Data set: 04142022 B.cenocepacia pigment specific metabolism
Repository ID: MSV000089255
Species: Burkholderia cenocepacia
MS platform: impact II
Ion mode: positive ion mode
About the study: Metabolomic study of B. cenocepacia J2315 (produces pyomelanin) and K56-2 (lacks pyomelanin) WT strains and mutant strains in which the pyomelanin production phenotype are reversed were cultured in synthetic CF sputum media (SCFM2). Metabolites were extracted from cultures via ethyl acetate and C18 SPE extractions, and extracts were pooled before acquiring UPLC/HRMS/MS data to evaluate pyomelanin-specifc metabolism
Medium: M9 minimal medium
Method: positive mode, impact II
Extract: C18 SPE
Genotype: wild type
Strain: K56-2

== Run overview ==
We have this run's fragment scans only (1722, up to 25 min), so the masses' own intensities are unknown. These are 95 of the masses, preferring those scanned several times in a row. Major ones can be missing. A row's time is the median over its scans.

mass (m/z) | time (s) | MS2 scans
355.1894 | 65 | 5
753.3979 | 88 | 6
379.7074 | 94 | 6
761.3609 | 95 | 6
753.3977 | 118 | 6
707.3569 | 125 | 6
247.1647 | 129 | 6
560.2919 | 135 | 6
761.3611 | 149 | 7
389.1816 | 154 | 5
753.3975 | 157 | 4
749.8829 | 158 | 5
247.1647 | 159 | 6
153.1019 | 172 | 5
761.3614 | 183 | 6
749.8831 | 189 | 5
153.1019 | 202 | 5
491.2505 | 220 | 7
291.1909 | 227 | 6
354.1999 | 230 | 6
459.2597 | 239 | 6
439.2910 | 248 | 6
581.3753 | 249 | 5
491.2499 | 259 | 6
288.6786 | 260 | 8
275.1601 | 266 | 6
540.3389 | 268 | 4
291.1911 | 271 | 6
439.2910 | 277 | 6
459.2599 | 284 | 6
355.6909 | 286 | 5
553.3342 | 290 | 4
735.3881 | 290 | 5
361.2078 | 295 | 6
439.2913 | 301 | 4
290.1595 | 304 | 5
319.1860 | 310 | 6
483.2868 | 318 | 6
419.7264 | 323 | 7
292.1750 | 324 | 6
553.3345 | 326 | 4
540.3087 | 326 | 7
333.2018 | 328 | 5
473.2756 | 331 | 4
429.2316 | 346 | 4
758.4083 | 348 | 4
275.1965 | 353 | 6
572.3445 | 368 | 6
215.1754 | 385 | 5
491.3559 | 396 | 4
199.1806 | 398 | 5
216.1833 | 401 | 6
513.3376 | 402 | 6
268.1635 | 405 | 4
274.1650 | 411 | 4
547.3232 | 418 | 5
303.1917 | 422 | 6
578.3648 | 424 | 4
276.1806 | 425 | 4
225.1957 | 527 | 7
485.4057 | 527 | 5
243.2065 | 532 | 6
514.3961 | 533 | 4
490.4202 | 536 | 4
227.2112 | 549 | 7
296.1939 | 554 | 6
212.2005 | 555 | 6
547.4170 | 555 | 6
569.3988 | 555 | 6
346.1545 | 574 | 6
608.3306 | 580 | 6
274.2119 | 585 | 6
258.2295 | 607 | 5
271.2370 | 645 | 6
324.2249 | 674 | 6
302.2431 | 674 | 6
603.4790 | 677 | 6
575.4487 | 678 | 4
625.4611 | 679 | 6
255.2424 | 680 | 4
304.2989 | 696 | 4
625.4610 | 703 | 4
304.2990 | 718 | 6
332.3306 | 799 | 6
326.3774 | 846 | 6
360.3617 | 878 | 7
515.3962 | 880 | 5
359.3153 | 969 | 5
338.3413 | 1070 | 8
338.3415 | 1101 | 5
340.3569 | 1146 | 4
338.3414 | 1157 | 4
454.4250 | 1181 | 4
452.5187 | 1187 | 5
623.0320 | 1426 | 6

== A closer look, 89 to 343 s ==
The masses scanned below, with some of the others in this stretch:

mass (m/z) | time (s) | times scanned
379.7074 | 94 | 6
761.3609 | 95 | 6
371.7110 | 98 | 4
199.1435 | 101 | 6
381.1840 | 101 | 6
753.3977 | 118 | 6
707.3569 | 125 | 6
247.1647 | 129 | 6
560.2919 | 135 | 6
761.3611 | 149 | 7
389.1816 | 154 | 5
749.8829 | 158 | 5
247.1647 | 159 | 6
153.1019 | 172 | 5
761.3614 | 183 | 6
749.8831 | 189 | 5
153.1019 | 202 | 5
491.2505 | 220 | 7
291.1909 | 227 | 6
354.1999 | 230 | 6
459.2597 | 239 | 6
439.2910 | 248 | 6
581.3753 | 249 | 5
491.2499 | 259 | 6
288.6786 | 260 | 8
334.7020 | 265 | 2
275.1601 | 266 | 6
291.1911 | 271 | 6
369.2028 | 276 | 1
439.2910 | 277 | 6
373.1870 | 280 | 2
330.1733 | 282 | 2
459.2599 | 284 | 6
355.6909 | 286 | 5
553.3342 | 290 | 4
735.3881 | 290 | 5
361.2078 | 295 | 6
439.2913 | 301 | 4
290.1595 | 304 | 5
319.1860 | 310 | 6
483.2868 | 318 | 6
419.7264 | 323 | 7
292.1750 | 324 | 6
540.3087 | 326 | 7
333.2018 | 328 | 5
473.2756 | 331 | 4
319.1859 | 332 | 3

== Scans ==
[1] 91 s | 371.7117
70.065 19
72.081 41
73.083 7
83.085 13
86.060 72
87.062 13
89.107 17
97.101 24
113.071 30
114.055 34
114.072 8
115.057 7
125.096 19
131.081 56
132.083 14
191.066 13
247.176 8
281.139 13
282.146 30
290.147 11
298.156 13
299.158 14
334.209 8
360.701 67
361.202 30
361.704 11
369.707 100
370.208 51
Fragments with one fitting formula: 131.081 C5H11N2O2+, 114.055 C5H8NO2+, 113.071 C5H9N2O+, 97.101 C7H13+, 89.107 C4H13N2+, 86.060 C4H8NO+, 83.085 C6H11+, 72.081 C4H10N+, 70.065 C4H8N+.

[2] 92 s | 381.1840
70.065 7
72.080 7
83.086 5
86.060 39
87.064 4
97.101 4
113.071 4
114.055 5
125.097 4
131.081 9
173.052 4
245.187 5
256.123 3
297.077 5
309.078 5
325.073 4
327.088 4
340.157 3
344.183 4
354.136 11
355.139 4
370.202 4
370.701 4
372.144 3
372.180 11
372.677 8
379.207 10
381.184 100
Fragments with one fitting formula: 131.081 C5H11N2O2+, 125.097 C8H13O+, 114.055 C5H8NO2+, 113.071 C5H9N2O+, 97.101 C7H13+, 86.060 C4H8NO+, 83.086 C6H11+, 72.080 C4H10N+, 70.065 C4H8N+. Tentative formulas, best first: C19H29N2O4S+, score 0.09.

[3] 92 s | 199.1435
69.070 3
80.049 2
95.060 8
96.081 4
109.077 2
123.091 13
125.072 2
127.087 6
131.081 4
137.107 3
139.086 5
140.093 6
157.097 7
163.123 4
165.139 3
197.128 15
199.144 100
Ion C10H19N2O2+, likely [M+H]+ of C10H18N2O2; structure open. Confidence 0.86.
Assigned peaks: 69.070 = C5H9+; 80.049 = C5H6N+; 95.060 = C5H7N2+; 96.081 = C6H10N+; 109.077 = C6H9N2+; 123.091 = C7H11N2+; 125.072 = C6H9N2O+; 127.087 = C6H11N2O+; 131.081 = C5H11N2O2+; 137.107 = C8H13N2+; 139.086 = C7H11N2O+; 157.097 = C7H13N2O2+; 163.123 = C10H15N2+; 199.144 = C10H19N2O2+ precursor
Structure candidates for C10H18N2O2 [M+H]+, most likely first: Cc1c(C(C)C)n(O)c(C(C)C)[n+]1[O-]: 7%; CC1CC(=NO)C(C(C)C)CC1=NO: 4%; something else: 89%

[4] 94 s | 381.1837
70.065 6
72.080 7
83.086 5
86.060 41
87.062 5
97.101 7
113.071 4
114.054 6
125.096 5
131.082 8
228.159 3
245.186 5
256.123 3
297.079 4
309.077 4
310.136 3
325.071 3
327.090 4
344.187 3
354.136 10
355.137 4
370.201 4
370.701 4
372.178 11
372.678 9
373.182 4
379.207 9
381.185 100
Fragments with one fitting formula: 131.082 C5H11N2O2+, 114.054 C5H8NO2+, 113.071 C5H9N2O+, 97.101 C7H13+, 86.060 C4H8NO+, 83.086 C6H11+, 72.080 C4H10N+, 70.065 C4H8N+.

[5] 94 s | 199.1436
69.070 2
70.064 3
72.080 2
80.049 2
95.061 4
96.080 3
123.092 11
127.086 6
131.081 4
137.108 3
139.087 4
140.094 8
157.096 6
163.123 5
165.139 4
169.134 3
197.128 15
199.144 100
Ion C10H19N2O2+, likely [M+H]+ of C10H18N2O2; structure open. Confidence 0.85.
Assigned peaks: 69.070 = C5H9+; 70.064 = C4H8N+; 72.080 = C4H10N+; 80.049 = C5H6N+; 95.061 = C5H7N2+; 96.080 = C6H10N+; 123.092 = C7H11N2+; 127.086 = C6H11N2O+; 131.081 = C5H11N2O2+; 137.108 = C8H13N2+; 139.087 = C7H11N2O+; 163.123 = C10H15N2+; 169.134 = C9H17N2O+; 199.144 = C10H19N2O2+ precursor
Structure candidates for C10H18N2O2 [M+H]+, most likely first: Cc1c(C(C)C)n(O)c(C(C)C)[n+]1[O-]: 7%; CC1CC(=NO)C(C(C)C)CC1=NO: 4%; something else: 89%

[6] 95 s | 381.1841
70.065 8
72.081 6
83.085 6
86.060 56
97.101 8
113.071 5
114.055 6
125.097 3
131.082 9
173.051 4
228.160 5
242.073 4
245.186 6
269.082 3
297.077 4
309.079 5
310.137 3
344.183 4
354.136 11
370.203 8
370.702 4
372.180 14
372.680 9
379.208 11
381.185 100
Fragments with one fitting formula: 131.082 C5H11N2O2+, 114.055 C5H8NO2+, 113.071 C5H9N2O+, 97.101 C7H13+, 86.060 C4H8NO+, 83.085 C6H11+, 72.081 C4H10N+, 70.065 C4H8N+.

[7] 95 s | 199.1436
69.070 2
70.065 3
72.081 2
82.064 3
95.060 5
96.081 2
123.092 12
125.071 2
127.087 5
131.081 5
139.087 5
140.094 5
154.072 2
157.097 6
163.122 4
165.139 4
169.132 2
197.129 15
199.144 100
Ion C10H19N2O2+, likely [M+H]+ of C10H18N2O2; structure open. Confidence 0.84.
Assigned peaks: 69.070 = C5H9+; 70.065 = C4H8N+; 72.081 = C4H10N+; 82.064 = C5H8N+; 95.060 = C5H7N2+; 96.081 = C6H10N+; 123.092 = C7H11N2+; 125.071 = C6H9N2O+; 127.087 = C6H11N2O+; 131.081 = C5H11N2O2+; 139.087 = C7H11N2O+; 157.097 = C7H13N2O2+; 163.122 = C10H15N2+; 199.144 = C10H19N2O2+ precursor
Structure candidates for C10H18N2O2 [M+H]+, most likely first: Cc1c(C(C)C)n(O)c(C(C)C)[n+]1[O-]: 7%; CC1CC(=NO)C(C(C)C)CC1=NO: 4%; something else: 89%

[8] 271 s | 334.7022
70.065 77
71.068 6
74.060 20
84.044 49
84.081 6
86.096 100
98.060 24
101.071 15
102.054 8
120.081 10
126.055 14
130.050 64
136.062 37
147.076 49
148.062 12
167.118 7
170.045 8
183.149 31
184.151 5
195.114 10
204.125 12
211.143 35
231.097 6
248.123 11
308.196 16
Fragments with one fitting formula: 130.050 C5H8NO3+, 120.081 C8H10N+, 102.054 C4H8NO2+, 101.071 C4H9N2O+, 86.096 C5H12N+, 84.081 C5H10N+, 84.044 C4H6NO+, 74.060 C3H8NO+, 70.065 C4H8N+.

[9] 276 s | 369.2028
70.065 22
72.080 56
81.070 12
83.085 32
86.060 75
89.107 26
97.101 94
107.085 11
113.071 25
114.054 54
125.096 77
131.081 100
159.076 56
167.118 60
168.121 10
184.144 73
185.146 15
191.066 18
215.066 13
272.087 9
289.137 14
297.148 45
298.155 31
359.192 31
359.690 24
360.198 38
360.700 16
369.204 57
Fragments with one fitting formula: 159.076 C6H11N2O3+, 131.081 C5H11N2O2+, 114.054 C5H8NO2+, 113.071 C5H9N2O+, 107.085 C8H11+, 97.101 C7H13+, 89.107 C4H13N2+, 86.060 C4H8NO+, 83.085 C6H11+, 81.070 C6H9+, 72.080 C4H10N+, 70.065 C4H8N+. Tentative formulas, best first: C19H25N6O2+, score 0.12.

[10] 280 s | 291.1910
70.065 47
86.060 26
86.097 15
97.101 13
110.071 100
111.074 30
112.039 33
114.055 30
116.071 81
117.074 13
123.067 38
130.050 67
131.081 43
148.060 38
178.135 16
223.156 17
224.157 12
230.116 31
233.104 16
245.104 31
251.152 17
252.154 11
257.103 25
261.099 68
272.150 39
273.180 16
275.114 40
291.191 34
Ion formula probably C13H27N2O5+. This scan alone may not settle the call.

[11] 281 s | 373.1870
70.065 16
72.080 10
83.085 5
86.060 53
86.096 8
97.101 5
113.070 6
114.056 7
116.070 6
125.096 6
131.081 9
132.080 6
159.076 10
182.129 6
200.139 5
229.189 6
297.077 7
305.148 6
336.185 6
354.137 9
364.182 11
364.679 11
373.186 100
Fragments with one fitting formula: 159.076 C6H11N2O3+, 132.080 C9H10N+, 131.081 C5H11N2O2+, 125.096 C8H13O+, 116.070 C5H10NO2+, 114.056 C5H8NO2+, 113.070 C5H9N2O+, 97.101 C7H13+, 86.096 C5H12N+, 86.060 C4H8NO+, 83.085 C6H11+, 72.080 C4H10N+, 70.065 C4H8N+. Tentative formulas, best first: C19H25N4O4+, score 0.10.

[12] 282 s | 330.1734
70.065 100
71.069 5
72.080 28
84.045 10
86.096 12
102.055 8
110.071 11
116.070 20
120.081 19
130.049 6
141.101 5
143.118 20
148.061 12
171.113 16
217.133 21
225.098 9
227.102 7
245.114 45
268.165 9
Fragments with one fitting formula: 130.049 C5H8NO3+, 120.081 C8H10N+, 116.070 C5H10NO2+, 110.071 C5H8N3+, 102.055 C4H8NO2+, 86.096 C5H12N+, 84.045 C4H6NO+, 72.080 C4H10N+, 70.065 C4H8N+.

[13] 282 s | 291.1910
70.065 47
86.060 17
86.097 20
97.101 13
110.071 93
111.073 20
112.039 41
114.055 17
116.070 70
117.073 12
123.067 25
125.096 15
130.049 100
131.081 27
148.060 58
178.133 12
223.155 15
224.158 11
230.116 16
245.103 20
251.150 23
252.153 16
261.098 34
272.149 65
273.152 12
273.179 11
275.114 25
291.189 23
Ion C13H27N2O5+, likely [M+H]+ of C13H26N2O5; structure open. This scan alone may not settle the call. Confidence 0.70.
Assigned peaks: 70.065 = C4H8N+; 86.060 = C4H8NO+; 86.097 = C5H12N+; 97.101 = C7H13+; 112.039 = C5H6NO2+; 114.055 = C5H8NO2+; 116.070 = C5H10NO2+; 125.096 = C8H13O+; 130.049 = C5H8NO3+; 131.081 = C5H11N2O2+; 148.060 = C5H10NO4+; 223.155 = C10H23O5+; 273.179 = C13H25N2O4+; 291.189 = C13H27N2O5+ precursor

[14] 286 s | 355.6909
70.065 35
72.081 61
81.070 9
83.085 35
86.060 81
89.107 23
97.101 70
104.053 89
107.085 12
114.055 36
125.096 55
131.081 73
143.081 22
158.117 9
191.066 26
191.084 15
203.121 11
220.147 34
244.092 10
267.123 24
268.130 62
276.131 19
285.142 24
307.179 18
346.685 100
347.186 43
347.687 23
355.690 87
Fragments with one fitting formula: 143.081 C6H11N2O2+, 131.081 C5H11N2O2+, 114.055 C5H8NO2+, 107.085 C8H11+, 97.101 C7H13+, 89.107 C4H13N2+, 86.060 C4H8NO+, 83.085 C6H11+, 81.070 C6H9+, 72.081 C4H10N+, 70.065 C4H8N+.

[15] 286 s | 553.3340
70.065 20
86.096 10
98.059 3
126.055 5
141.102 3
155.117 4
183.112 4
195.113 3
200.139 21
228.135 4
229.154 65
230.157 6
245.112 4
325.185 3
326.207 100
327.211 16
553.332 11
Tentatively CCC(C)C(NC(=O)C(N)CC(N)=O)C(=O)N1CCCC1C(=O)N1CCCC1C(=O)NC(CC(C)C)C(=O)O or a related isomer (C26H44N6O7, [M+H]+). Confidence 0.53.
Assigned peaks: 70.065 = C4H8N+; 86.096 = C5H12N+; 126.055 = C6H8NO2+; 155.117 = C8H15N2O+; 183.112 = C9H15N2O2+; 200.139 = C9H18N3O2+; 229.154 = C11H21N2O3+; 326.207 = C16H28N3O4+; 553.332 = C26H45N6O7+ precursor

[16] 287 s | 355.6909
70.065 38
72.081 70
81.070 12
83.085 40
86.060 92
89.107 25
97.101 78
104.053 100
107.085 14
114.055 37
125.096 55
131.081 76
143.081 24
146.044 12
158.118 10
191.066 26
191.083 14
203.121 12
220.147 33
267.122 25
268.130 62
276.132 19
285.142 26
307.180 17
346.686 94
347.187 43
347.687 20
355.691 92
Fragments with one fitting formula: 143.081 C6H11N2O2+, 131.081 C5H11N2O2+, 114.055 C5H8NO2+, 107.085 C8H11+, 97.101 C7H13+, 89.107 C4H13N2+, 86.060 C4H8NO+, 83.085 C6H11+, 81.070 C6H9+, 72.081 C4H10N+, 70.065 C4H8N+.

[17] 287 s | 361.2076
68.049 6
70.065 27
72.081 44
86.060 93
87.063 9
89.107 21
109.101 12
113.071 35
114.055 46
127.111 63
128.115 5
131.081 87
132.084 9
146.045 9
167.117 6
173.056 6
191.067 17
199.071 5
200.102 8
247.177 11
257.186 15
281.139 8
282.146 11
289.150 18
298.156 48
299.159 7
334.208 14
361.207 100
Ion formula probably C15H29N4O6+. The call may need more than this one scan. Confidence 0.73.
Assigned peaks: 68.049 = C4H6N+; 70.065 = C4H8N+; 72.081 = C4H10N+; 86.060 = C4H8NO+; 89.107 = C4H13N2+; 109.101 = C8H13+; 113.071 = C5H9N2O+; 114.055 = C5H8NO2+; 127.111 = C8H15O+; 131.081 = C5H11N2O2+; 146.045 = C5H8NO4+; 167.117 = C9H15N2O+; 173.056 = C6H9N2O4+; 191.067 = C6H11N2O5+; 199.071 = C8H11N2O4+; 200.102 = C8H14N3O3+; 247.177 = C10H23N4O3+; 257.186 = C13H25N2O3+; 289.150 = C11H21N4O5+; 361.207 = C15H29N4O6+ precursor
Structure candidates for C15H28N4O6 [M+H]+, most likely first: Ile-Gln-Thr, CCC(C)C(N)C(=O)NC(CCC(N)=O)C(=O)NC(C(=O)O)C(C)O: 15%; Leu-Gln-Thr, CC(C)CC(N)C(=O)NC(CCC(N)=O)C(=O)NC(C(=O)O)C(C)O: 5%; something else: 80%

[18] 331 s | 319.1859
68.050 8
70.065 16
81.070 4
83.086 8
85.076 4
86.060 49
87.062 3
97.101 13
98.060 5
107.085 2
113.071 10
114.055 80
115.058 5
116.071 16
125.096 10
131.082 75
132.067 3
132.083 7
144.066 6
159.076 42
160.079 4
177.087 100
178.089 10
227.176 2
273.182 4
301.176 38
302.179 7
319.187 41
Ion C14H27N2O6+, likely [M+H]+ of C14H26N2O6; structure open. Confidence 0.94. Likely class: Carboxylic acids and derivatives.
Assigned peaks: 68.050 = C4H6N+; 70.065 = C4H8N+; 83.086 = C6H11+; 86.060 = C4H8NO+; 97.101 = C7H13+; 98.060 = C5H8NO+; 113.071 = C5H9N2O+; 114.055 = C5H8NO2+; 116.071 = C5H10NO2+; 125.096 = C8H13O+; 131.082 = C5H11N2O2+; 144.066 = C6H10NO3+; 159.076 = C6H11N2O3+; 177.087 = C6H13N2O4+; 273.182 = C13H25N2O4+; 301.176 = C14H25N2O5+; 319.187 = C14H27N2O6+ precursor

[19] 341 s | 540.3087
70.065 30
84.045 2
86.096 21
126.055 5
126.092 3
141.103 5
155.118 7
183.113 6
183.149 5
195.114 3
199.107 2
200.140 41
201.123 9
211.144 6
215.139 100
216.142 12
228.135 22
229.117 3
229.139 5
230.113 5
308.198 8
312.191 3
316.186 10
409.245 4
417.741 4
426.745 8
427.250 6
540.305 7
Fragments with one fitting formula: 141.103 C7H13N2O+, 86.096 C5H12N+, 70.065 C4H8N+.

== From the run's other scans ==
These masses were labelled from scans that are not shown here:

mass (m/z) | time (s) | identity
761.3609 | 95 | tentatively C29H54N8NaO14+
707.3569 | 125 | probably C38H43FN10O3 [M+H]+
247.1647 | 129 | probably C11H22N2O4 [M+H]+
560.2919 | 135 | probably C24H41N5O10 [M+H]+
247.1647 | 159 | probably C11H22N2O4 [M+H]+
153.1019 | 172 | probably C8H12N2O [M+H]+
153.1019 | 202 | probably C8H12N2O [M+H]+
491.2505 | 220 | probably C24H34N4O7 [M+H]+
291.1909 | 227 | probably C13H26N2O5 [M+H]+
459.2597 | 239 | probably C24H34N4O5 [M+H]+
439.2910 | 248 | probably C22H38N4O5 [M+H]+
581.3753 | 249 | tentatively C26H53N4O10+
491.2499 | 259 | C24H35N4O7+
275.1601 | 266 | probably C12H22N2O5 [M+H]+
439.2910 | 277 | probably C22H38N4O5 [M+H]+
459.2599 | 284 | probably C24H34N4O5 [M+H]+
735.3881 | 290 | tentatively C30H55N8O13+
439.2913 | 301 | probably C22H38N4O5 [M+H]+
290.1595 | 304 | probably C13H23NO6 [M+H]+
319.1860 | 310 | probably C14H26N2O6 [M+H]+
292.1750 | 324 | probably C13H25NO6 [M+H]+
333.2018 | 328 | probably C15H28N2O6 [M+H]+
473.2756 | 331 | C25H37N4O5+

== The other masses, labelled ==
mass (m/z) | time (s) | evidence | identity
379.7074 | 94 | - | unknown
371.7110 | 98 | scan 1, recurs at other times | unknown (perhaps background, or a peak's tail)
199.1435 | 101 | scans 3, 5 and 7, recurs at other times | probably C10H18N2O2 [M+H]+ (perhaps background, or a peak's tail)
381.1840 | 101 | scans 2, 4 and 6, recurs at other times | unknown (perhaps background, or a peak's tail)
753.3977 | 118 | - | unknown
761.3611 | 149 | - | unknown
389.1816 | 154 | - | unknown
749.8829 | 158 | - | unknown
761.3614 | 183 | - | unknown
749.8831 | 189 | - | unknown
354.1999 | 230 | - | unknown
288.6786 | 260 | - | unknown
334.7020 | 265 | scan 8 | unknown
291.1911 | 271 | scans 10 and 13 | probably C13H26N2O5 [M+H]+
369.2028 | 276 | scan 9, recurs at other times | unknown (perhaps background, or a peak's tail)
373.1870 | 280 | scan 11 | unknown
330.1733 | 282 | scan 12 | unknown
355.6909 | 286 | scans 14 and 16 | unknown
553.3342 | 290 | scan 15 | tentatively CCC(C)C(NC(=O)C(N)CC(N)=O)C(=O)N1CCCC1C(=O)N1CCCC1C(=O)NC(CC(C)C)C(=O)O or an isomer, C26H44N6O7 [M+H]+
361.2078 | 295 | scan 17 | tentatively C15H29N4O6+
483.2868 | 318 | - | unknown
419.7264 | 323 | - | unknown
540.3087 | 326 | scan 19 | unknown
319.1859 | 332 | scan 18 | probably C14H26N2O6 [M+H]+